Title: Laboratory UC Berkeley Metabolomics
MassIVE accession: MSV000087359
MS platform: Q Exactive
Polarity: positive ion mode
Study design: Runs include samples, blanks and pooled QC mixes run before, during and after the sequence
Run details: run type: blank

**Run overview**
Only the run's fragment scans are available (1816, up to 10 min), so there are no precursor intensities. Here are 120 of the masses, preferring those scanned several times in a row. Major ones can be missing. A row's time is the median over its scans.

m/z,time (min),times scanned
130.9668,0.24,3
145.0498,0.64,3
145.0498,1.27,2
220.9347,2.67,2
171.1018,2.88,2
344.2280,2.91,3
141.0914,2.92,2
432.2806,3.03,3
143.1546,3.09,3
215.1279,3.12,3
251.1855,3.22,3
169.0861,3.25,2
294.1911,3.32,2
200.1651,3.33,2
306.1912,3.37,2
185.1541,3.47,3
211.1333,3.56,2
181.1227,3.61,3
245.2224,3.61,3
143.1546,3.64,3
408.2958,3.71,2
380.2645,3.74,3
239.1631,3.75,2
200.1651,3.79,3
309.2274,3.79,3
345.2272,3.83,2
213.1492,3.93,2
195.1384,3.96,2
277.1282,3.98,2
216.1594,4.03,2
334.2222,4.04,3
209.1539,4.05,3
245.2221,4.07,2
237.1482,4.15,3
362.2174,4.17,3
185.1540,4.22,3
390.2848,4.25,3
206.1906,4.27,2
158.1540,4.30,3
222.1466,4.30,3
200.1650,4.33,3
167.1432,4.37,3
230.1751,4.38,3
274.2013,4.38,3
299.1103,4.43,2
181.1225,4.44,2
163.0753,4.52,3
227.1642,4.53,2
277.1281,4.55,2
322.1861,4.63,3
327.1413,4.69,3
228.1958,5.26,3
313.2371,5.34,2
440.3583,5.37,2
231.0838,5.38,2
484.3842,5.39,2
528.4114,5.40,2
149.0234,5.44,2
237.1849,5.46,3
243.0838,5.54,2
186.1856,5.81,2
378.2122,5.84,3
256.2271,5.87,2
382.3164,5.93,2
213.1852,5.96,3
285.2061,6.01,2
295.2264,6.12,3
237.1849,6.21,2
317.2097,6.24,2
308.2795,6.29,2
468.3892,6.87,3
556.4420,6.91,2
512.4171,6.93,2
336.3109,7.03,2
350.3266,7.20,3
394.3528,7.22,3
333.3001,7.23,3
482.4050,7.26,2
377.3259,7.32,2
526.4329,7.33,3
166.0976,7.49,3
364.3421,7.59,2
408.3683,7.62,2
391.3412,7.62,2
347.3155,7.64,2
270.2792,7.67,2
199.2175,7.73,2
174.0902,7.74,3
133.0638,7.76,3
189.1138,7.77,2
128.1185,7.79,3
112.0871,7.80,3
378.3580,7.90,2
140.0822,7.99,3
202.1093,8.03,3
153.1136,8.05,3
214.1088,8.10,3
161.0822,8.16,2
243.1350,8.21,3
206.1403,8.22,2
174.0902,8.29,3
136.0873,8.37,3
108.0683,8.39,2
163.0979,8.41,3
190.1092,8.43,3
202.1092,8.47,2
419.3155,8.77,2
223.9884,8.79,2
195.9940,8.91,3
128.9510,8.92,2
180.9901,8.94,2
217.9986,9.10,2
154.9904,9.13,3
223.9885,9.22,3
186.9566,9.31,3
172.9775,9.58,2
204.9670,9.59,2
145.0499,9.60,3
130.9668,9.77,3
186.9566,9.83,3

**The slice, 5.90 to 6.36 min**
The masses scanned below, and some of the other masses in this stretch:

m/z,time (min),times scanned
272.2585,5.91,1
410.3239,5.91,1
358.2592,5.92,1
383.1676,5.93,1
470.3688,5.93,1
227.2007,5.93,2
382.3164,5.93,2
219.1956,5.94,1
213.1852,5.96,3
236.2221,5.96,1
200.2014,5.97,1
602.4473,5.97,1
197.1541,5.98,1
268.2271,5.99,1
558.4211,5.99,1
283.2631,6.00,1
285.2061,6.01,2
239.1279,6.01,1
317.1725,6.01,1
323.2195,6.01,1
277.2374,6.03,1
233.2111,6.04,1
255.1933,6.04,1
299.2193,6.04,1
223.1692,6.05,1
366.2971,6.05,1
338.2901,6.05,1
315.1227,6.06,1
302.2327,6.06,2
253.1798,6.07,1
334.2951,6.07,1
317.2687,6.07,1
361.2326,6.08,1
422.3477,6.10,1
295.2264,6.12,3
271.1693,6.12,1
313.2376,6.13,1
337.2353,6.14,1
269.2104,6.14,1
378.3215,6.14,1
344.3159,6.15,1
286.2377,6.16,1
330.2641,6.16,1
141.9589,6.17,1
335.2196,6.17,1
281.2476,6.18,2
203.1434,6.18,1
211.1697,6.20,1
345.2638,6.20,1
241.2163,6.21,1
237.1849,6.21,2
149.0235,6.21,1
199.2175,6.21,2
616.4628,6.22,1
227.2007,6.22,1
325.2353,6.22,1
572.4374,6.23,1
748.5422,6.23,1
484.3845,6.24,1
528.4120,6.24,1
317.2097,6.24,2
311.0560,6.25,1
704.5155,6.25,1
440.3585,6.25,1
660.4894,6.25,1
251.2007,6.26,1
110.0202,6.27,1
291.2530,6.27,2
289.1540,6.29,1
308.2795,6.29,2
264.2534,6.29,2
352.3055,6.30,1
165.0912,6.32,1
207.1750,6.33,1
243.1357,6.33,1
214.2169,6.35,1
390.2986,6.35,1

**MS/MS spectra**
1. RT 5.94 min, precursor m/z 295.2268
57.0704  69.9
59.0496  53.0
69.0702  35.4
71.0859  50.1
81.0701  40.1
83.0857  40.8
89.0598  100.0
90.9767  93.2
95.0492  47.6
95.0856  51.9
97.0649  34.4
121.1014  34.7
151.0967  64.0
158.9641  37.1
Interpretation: Fragments: 95.0856 C7H11+, 71.0859 C5H11+, 59.0496 C3H7O+, 57.0704 C4H9+. Composition C18H31O3+; not identified further.

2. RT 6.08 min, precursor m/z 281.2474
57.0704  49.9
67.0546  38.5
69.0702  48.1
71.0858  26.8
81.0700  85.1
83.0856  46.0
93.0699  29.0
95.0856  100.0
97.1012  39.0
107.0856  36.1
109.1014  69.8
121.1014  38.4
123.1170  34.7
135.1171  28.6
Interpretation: Assigned ions: 95.0856 C7H11+, 81.0700 C6H9+. Composition C18H33O2+; not identified further.

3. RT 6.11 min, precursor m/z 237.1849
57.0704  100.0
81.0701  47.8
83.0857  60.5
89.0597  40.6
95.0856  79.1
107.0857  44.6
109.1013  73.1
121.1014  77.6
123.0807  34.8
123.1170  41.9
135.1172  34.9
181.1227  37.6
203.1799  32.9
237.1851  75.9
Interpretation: Fragments: 121.1014 C9H13+, 109.1013 C8H13+, 95.0856 C7H11+, 57.0704 C4H9+. Composition C15H25O2+; not identified further.

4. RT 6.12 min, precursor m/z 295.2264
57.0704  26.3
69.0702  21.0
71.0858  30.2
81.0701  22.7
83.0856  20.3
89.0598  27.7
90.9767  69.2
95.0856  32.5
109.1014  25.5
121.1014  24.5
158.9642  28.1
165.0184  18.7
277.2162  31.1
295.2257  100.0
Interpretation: Neutral losses: H2O to 277.2162. Fragment formulas: 277.2162 C18H29O2+, 95.0856 C7H11+, 71.0858 C5H11+, 57.0704 C4H9+. Likely formula C18H30O3 ([M+H]+, ion C18H31O3+).

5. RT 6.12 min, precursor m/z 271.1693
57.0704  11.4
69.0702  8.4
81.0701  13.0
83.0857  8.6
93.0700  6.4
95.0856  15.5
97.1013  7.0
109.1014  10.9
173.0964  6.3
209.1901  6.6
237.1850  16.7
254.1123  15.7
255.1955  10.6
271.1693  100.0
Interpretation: Fragments: 109.1014 C8H13+, 95.0856 C7H11+, 83.0857 C6H11+, 81.0701 C6H9+, 69.0702 C5H9+, 57.0704 C4H9+. Ion formula probably C18H23O2+.

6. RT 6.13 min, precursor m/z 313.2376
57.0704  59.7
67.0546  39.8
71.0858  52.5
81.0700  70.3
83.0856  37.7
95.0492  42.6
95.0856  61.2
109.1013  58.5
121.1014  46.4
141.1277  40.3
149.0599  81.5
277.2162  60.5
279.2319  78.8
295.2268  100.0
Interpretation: Neutral losses: H2O to 295.2268, 2 H2O to 277.2162. Peaks explained: 295.2268 C18H31O3+, 277.2162 C18H29O2+, 149.0599 C9H9O2+, 95.0856 C7H11+, 81.0700 C6H9+, 57.0704 C4H9+. Probably FA 18:2;O2, C18H32O4, as [M+H]+.

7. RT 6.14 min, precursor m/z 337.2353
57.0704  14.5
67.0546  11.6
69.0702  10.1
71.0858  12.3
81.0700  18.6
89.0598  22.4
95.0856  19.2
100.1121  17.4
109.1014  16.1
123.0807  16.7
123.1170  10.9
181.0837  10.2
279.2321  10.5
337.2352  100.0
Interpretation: By mass alone: 123.0807 C8H11O+, 100.1121 C6H14N+, 95.0856 C7H11+, 89.0598 C4H9O2+, 81.0700 C6H9+. Possible markers: 89.0598 (polyethylene glycol unit). No confident formula. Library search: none.

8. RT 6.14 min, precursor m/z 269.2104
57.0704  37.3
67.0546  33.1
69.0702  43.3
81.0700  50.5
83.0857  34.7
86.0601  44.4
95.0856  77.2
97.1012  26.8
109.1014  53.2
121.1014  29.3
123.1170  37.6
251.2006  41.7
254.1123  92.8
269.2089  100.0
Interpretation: Neutral losses: H2O to 251.2006. By mass alone: 123.1170 C9H15+, 109.1014 C8H13+, 95.0856 C7H11+, 81.0700 C6H9+, 69.0702 C5H9+. No confident formula. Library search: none.

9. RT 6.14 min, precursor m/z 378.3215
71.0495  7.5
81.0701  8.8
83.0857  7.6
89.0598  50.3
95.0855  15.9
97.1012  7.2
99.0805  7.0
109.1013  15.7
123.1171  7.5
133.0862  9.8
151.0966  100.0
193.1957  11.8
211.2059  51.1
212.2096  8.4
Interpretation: Peaks explained: 151.0966 C6H15O4+, 95.0855 C7H11+. Likely formula C20H40O5 ([M+NH4]+, ion C20H44NO5+).

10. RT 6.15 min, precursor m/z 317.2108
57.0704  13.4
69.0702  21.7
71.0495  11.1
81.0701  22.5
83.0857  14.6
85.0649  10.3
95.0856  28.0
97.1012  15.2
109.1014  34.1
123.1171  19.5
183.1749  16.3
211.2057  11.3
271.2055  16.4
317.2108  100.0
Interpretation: Composition C20H29O3+; not identified further.

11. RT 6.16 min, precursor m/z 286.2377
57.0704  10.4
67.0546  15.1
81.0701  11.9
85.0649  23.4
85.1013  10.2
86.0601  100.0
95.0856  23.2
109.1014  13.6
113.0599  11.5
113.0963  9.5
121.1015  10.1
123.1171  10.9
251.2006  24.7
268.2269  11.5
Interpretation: Fragment formulas: 251.2006 C16H27O2+, 86.0601 C4H8NO+. Composition C16H32NO3+; not identified further. Class: Carboxylic acids and derivatives.

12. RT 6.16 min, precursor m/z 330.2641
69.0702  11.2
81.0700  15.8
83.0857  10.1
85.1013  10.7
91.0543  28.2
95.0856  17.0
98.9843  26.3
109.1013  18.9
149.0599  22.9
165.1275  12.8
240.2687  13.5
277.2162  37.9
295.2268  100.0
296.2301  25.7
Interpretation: Comes out with scan 6, and together they fit one molecule, C18H32O4, as [M+H]+ there and [M+NH4]+ here. That would make the ion C18H36NO4+.

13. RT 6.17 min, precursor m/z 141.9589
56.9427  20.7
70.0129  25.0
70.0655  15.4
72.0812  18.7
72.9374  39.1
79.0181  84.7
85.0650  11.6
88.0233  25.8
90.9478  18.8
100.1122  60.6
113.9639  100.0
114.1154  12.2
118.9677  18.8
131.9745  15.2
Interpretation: Neutral losses: CO to 113.9639. No confident formula. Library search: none.

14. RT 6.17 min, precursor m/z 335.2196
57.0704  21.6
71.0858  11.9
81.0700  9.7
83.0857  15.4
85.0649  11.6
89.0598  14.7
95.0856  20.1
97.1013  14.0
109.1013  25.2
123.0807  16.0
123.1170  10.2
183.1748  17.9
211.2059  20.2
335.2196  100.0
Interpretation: Comes out with scan 6, and together they fit one molecule, C18H32O4, as [M+H]+ there and [M+Na]+ here. That would make the ion C18H32NaO4+.

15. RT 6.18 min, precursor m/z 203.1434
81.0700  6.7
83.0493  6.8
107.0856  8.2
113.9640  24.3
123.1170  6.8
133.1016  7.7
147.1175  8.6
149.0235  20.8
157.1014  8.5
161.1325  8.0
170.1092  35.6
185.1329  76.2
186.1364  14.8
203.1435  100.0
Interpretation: Neutral losses: H2O to 185.1329, C2H2O to 161.1325, C2H6O to 157.1014. Peaks explained: 185.1329 C14H17+, 157.1014 C12H13+, 147.1175 C11H15+, 107.0856 C8H11+. Ion formula probably C14H19O+.
Structure candidates for C14H18O [M+H]+, most likely first:
  4-propan-2-ylidenetricyclo[5.3.1.01,5]undec-8-en-11-one, CC(C)=C1CCC23CC=CC(CC12)C3=O (0.07)
  Khusilal, C=CC1CCC(=C)C2CCC(C=O)=CC12 (0.03)
  something else (0.90)

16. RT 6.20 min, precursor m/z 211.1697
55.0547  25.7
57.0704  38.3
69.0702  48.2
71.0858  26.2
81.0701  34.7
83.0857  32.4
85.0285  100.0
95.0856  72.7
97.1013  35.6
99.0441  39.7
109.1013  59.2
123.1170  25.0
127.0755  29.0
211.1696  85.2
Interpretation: Fragments: 109.1013 C8H13+, 95.0856 C7H11+, 85.0285 C4H5O2+. Likely formula C13H22O2 ([M+H]+, ion C13H23O2+).

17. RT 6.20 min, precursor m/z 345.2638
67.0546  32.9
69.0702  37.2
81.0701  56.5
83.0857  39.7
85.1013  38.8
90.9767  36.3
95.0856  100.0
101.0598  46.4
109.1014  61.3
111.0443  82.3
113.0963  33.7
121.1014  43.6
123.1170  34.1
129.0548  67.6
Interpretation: Assigned ions: 129.0548 C6H9O3+, 111.0443 C6H7O2+, 95.0856 C7H11+. Likely formula C19H36O5 ([M+H]+, ion C19H37O5+).

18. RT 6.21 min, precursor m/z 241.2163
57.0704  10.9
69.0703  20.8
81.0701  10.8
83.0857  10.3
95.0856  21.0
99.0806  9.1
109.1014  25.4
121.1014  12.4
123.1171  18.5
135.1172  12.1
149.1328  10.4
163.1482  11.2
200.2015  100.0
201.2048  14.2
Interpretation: Fragments: 109.1014 C8H13+, 95.0856 C7H11+. Composition C15H29O2+; not identified further.

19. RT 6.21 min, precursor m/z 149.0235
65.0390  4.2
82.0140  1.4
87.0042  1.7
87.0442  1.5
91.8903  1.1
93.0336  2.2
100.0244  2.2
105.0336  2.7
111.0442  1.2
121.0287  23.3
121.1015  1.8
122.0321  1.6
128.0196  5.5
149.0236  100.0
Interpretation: Assigned product ions: 121.0287 C7H5O2+, 65.0390 C5H5+. Composition C8H5O3+; not identified further.

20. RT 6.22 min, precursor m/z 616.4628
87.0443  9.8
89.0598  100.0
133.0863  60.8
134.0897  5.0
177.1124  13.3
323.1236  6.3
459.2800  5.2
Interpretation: Fragments: 459.2800 C20H43O11+, 177.1124 C8H17O4+, 133.0863 C6H13O3+, 89.0598 C4H9O2+, 87.0443 C4H7O2+. Tentatively CCCCCCCCCCOCCOCCOCCOCCOCCOCCOCCOCCOCCOCCO or a related isomer (C30H62O11, [M+NH4]+). Class: Organooxygen compounds.
Structure candidates for C30H62O11 [M+NH4]+, most likely first:
  CCCCCCCCCCOCCOCCOCCOCCOCCOCCOCCOCCOCCOCCO (0.35)
  something else (0.65)

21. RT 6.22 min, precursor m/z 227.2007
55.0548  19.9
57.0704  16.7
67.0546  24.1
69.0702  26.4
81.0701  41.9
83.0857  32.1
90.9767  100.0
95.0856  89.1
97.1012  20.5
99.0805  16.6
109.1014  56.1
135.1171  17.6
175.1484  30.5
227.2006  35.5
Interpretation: Assigned ions: 109.1014 C8H13+, 95.0856 C7H11+, 81.0701 C6H9+. Likely formula C14H26O2 ([M+H]+, ion C14H27O2+).

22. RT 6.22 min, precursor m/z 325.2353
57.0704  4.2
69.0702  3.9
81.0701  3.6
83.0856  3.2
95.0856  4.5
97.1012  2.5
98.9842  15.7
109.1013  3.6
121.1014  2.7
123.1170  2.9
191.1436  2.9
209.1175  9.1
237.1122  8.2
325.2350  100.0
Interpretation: By mass alone: 109.1013 C8H13+, 95.0856 C7H11+, 81.0701 C6H9+, 69.0702 C5H9+, 57.0704 C4H9+. No confident formula. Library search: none.

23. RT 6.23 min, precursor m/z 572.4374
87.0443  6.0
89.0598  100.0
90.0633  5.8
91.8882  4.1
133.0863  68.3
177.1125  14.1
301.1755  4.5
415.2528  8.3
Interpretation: Assigned product ions: 133.0863 C6H13O3+, 89.0598 C4H9O2+. Likely formula C28H58O10 ([M+NH4]+, ion C28H62NO10+). Class: Organooxygen compounds.
Structure candidates for C28H58O10 [M+NH4]+, most likely first:
  CCCCCCCCCCOCCOCCOCCOCCOCCOCCOCCOCCOCCO (0.13)
  CCCCCCC(CCC)OCCOCCOCCOCCOCCOCCOCCOCCOCCO (0.05)
  CCCCCCCCC(C)OCCOCCOCCOCCOCCOCCOCCOCCOCCO (in silico) (0.04)
  something else (0.78)

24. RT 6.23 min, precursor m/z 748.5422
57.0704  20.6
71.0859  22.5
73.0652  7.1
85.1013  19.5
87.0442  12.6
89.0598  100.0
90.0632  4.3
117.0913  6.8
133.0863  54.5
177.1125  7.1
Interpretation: Peaks explained: 133.0863 C6H13O3+, 89.0598 C4H9O2+. Tentatively CCCCCCCCCCOCCOCCOCCOCCOCCOCCOCCOCCOCCOCCOCCOCCOCCO or a related isomer (C36H74O14, [M+NH4]+). Class: Organooxygen compounds.

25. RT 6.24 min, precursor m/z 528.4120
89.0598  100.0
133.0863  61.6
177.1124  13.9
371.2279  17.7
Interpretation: Assigned ions: 371.2279 C16H35O9+, 177.1124 C8H17O4+, 133.0863 C6H13O3+, 89.0598 C4H9O2+. Likely formula C26H54O9 ([M+NH4]+, ion C26H58NO9+). Class: Organooxygen compounds.
Structure candidates for C26H54O9 [M+NH4]+, most likely first:
  CCCCCCCCCCOCCOCCOCCOCCOCCOCCOCCOCCO (0.12)
  CCCCCCC(CCC)OCCOCCOCCOCCOCCOCCOCCOCCO (0.07)
  CCCCCCCCC(C)OCCOCCOCCOCCOCCOCCOCCOCCO (in silico) (0.04)
  something else (0.77)

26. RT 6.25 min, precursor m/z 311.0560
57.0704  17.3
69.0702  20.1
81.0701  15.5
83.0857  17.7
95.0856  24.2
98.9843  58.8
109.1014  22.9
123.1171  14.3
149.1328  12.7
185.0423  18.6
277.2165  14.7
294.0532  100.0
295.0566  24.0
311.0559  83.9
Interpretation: Assigned product ions: 185.0423 C6H10NaO5+, 109.1014 C8H13+, 95.0856 C7H11+, 83.0857 C6H11+, 69.0702 C5H9+, 57.0704 C4H9+. Ion formula probably C12H16NaO6S+.
Structure candidates for C12H16O6S [M+Na]+, most likely first:
  OCC1OC(Sc2ccc(O)cc2)C(O)C(O)C1O (0.41)
  something else (0.59)

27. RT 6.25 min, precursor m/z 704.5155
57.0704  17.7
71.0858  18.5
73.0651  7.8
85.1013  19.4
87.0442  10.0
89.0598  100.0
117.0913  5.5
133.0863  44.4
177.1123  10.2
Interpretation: Assigned ions: 133.0863 C6H13O3+, 89.0598 C4H9O2+, 85.1013 C6H13+. Tentatively CCCCCCCCCCOCCOCCOCCOCCOCCOCCOCCOCCOCCOCCOCCOCCO or a related isomer (C34H70O13, [M+NH4]+). Class: Organooxygen compounds.

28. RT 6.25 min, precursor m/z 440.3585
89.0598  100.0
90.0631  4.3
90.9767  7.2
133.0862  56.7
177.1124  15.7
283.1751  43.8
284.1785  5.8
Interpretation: Peaks explained: 283.1751 C12H27O7+, 177.1124 C8H17O4+, 133.0862 C6H13O3+, 89.0598 C4H9O2+. Tentatively CCCCCCCCCCOCCOCCOCCOCCOCCOCCO or a related isomer (C22H46O7, [M+NH4]+). Class: Organooxygen compounds.

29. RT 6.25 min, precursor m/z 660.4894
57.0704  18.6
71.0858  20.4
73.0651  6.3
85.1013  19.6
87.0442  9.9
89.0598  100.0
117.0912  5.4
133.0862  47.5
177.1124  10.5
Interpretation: Fragments: 133.0862 C6H13O3+, 89.0598 C4H9O2+, 71.0858 C5H11+. Tentatively CCCCCCCCCCOCCOCCOCCOCCOCCOCCOCCOCCOCCOCCOCCO or a related isomer (C32H66O12, [M+NH4]+). Class: Organooxygen compounds.

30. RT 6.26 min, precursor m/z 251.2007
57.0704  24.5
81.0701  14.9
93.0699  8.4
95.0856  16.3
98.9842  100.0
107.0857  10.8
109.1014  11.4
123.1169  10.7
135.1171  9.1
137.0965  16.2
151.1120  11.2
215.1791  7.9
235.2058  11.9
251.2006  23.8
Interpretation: Peaks explained: 137.0965 C9H13O+, 95.0856 C7H11+, 57.0704 C4H9+. Composition C16H27O2+; not identified further.

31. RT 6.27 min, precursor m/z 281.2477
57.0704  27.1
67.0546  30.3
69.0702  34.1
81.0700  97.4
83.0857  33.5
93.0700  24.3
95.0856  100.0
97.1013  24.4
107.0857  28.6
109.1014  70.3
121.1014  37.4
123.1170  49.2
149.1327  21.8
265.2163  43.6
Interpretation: Assigned product ions: 265.2163 C17H29O2+, 123.1170 C9H15+, 121.1014 C9H13+, 109.1014 C8H13+, 95.0856 C7H11+, 81.0700 C6H9+. Composition C18H33O2+; not identified further.

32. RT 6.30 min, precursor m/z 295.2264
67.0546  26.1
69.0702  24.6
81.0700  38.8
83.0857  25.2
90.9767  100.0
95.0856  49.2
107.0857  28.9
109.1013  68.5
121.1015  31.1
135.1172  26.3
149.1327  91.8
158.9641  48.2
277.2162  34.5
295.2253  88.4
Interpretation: Elutes with scan 6, and together they fit one molecule, C18H32O4, as [M+H]+ there and [M+H-H2O]+ here. Without that clue: Neutral losses: H2O to 277.2162. By mass alone: 149.1327 C11H17+, 121.1015 C9H13+, 109.1013 C8H13+, 95.0856 C7H11+, 81.0700 C6H9+. No confident formula. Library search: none.

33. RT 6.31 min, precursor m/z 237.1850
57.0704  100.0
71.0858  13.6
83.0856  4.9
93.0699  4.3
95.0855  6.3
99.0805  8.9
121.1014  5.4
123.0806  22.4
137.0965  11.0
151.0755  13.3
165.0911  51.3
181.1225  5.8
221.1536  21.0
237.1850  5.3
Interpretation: Fragment formulas: 165.0911 C10H13O2+, 57.0704 C4H9+. Composition C15H25O2+; not identified further.

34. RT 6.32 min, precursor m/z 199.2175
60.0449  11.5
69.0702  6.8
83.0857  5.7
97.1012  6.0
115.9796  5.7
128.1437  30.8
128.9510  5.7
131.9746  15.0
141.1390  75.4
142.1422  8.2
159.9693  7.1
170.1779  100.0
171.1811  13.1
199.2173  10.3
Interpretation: By mass alone: 141.1390 C8H17N2+, 128.1437 C8H18N+, 97.1012 C7H13+, 83.0857 C6H11+, 69.0702 C5H9+. No confident formula. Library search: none.

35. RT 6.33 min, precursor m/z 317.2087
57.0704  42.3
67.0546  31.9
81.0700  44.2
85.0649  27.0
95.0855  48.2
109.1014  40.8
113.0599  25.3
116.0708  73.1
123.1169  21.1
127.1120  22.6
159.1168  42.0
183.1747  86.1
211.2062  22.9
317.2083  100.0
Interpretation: Ion formula probably C18H30NaO3+. The call may need more than this one scan.

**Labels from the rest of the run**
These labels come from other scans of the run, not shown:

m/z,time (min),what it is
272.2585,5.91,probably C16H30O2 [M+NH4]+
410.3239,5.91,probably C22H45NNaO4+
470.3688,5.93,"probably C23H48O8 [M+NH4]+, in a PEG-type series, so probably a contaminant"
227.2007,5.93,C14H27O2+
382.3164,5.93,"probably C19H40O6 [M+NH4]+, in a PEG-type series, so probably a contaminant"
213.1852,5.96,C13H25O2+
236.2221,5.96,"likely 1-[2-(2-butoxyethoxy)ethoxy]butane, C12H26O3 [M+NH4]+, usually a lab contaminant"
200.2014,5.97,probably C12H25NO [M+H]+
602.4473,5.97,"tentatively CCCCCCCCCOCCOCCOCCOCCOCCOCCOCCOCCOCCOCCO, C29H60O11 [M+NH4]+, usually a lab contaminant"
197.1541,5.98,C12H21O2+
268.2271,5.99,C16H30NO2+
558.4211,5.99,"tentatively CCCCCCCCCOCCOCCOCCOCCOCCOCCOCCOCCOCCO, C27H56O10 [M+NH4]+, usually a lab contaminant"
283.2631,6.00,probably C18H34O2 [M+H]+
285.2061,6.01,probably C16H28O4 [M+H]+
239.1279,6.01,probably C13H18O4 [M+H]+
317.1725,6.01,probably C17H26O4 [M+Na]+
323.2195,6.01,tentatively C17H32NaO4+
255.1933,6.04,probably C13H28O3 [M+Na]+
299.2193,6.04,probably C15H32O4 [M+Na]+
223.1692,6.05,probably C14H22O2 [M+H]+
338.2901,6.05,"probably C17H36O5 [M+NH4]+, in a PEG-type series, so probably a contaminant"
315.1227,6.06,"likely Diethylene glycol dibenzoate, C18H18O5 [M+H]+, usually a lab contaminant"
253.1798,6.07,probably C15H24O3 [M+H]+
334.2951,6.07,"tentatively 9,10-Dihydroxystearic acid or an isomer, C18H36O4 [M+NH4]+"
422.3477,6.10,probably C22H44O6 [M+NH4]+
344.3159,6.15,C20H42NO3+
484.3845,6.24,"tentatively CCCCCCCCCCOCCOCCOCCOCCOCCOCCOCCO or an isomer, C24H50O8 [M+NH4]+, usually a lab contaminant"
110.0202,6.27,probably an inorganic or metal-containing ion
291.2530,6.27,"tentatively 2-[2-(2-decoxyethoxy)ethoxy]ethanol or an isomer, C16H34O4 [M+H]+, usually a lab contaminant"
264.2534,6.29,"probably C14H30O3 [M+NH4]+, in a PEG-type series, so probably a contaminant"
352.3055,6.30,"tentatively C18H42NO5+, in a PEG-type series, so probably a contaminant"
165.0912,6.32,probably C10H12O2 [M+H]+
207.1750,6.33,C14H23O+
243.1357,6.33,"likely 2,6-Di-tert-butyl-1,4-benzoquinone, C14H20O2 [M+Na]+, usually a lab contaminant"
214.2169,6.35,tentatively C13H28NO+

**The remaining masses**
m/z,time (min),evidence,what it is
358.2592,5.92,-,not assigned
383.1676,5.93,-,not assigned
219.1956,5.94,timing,"probably [M+H]+ of the molecule that gives 236.2221 (likely 1-[2-(2-butoxyethoxy)ethoxy]butane), usually a lab contaminant"
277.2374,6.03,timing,probably [M+H]+ of the molecule that gives 299.2193 (C15H32O4)
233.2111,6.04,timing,probably [M+H]+ of the molecule that gives 255.1933 (C13H28O3)
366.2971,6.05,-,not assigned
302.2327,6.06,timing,probably [M+NH4]+ of the molecule that gives 285.2061 (C16H28O4)
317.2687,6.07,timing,"probably [M+H]+ of the molecule that gives 334.2951 (tentatively 9,10-Dihydroxystearic acid or an isomer)"
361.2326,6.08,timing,"probably [M+2Na-H]+ of the molecule that gives 334.2951 (tentatively 9,10-Dihydroxystearic acid or an isomer)"
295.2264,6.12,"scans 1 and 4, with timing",probably [M+H-H2O]+ of the molecule that gives 313.2376 (likely FA 18:2;O2)
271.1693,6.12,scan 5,tentatively C18H23O2+
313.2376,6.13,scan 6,"likely FA 18:2;O2, C18H32O4 [M+H]+"
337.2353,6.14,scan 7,not assigned
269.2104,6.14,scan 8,not assigned
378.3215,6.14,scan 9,probably C20H40O5 [M+NH4]+
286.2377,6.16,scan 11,C16H32NO3+
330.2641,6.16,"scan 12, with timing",probably [M+NH4]+ of the molecule that gives 313.2376 (likely FA 18:2;O2)
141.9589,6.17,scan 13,not assigned
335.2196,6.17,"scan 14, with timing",probably [M+Na]+ of the molecule that gives 313.2376 (likely FA 18:2;O2)
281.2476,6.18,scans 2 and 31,C18H33O2+
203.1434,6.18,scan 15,tentatively C14H19O+
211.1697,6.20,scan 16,probably C13H22O2 [M+H]+
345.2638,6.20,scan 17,probably C19H36O5 [M+H]+
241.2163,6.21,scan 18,C15H29O2+
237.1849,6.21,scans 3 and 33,C15H25O2+
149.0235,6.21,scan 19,C8H5O3+
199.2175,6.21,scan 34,not assigned
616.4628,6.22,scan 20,"tentatively CCCCCCCCCCOCCOCCOCCOCCOCCOCCOCCOCCOCCOCCO or an isomer, C30H62O11 [M+NH4]+, usually a lab contaminant"
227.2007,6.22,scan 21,probably C14H26O2 [M+H]+
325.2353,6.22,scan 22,not assigned
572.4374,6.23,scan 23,"probably C28H58O10 [M+NH4]+, in a PEG-type series, so probably a contaminant"
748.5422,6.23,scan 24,"tentatively CCCCCCCCCCOCCOCCOCCOCCOCCOCCOCCOCCOCCOCCOCCOCCOCCO or an isomer, C36H74O14 [M+NH4]+, usually a lab contaminant"
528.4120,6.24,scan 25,"probably C26H54O9 [M+NH4]+, in a PEG-type series, so probably a contaminant"
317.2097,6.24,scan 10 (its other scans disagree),C20H29O3+
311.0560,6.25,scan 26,tentatively C12H16NaO6S+
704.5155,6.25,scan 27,"tentatively CCCCCCCCCCOCCOCCOCCOCCOCCOCCOCCOCCOCCOCCOCCOCCO or an isomer, C34H70O13 [M+NH4]+, usually a lab contaminant"
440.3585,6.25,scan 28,"tentatively CCCCCCCCCCOCCOCCOCCOCCOCCOCCO or an isomer, C22H46O7 [M+NH4]+, usually a lab contaminant"
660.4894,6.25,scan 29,"tentatively CCCCCCCCCCOCCOCCOCCOCCOCCOCCOCCOCCOCCOCCOCCO or an isomer, C32H66O12 [M+NH4]+, usually a lab contaminant"
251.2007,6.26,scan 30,C16H27O2+
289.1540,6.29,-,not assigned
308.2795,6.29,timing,"probably [M+NH4]+ of the molecule that gives 291.2530 (tentatively 2-[2-(2-decoxyethoxy)ethoxy]ethanol or an isomer), usually a lab contaminant"
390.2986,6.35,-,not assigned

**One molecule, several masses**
- At 5.96 min, 2 masses probably come from one molecule, likely 1-[2-(2-butoxyethoxy)ethoxy]butane (C12H26O3), usually a lab contaminant: 236.2221 [M+NH4]+ and 219.1956 [M+H]+.
- At 6.01 min, 2 masses probably come from one molecule, C16H28O4: 285.2061 [M+H]+ and 302.2327 [M+NH4]+.
- At 6.04 min, 2 masses probably come from one molecule, C13H28O3: 255.1933 [M+Na]+ and 233.2111 [M+H]+.
- At 6.04 min, 2 masses probably come from one molecule, C15H32O4: 299.2193 [M+Na]+ and 277.2374 [M+H]+.
- At 6.07 min, 3 masses probably come from one molecule, tentatively 9,10-Dihydroxystearic acid or an isomer (C18H36O4): 334.2951 [M+NH4]+, 317.2687 [M+H]+ and 361.2326 [M+2Na-H]+.
- At 6.13 min, 4 masses probably come from one molecule, likely FA 18:2;O2 (C18H32O4): 313.2376 [M+H]+, 335.2196 [M+Na]+, 330.2641 [M+NH4]+ and 295.2264 [M+H-H2O]+.
- At 6.27 min, 2 masses probably come from one molecule, tentatively 2-[2-(2-decoxyethoxy)ethoxy]ethanol or an isomer (C16H34O4), usually a lab contaminant: 291.2530 [M+H]+ and 308.2795 [M+NH4]+.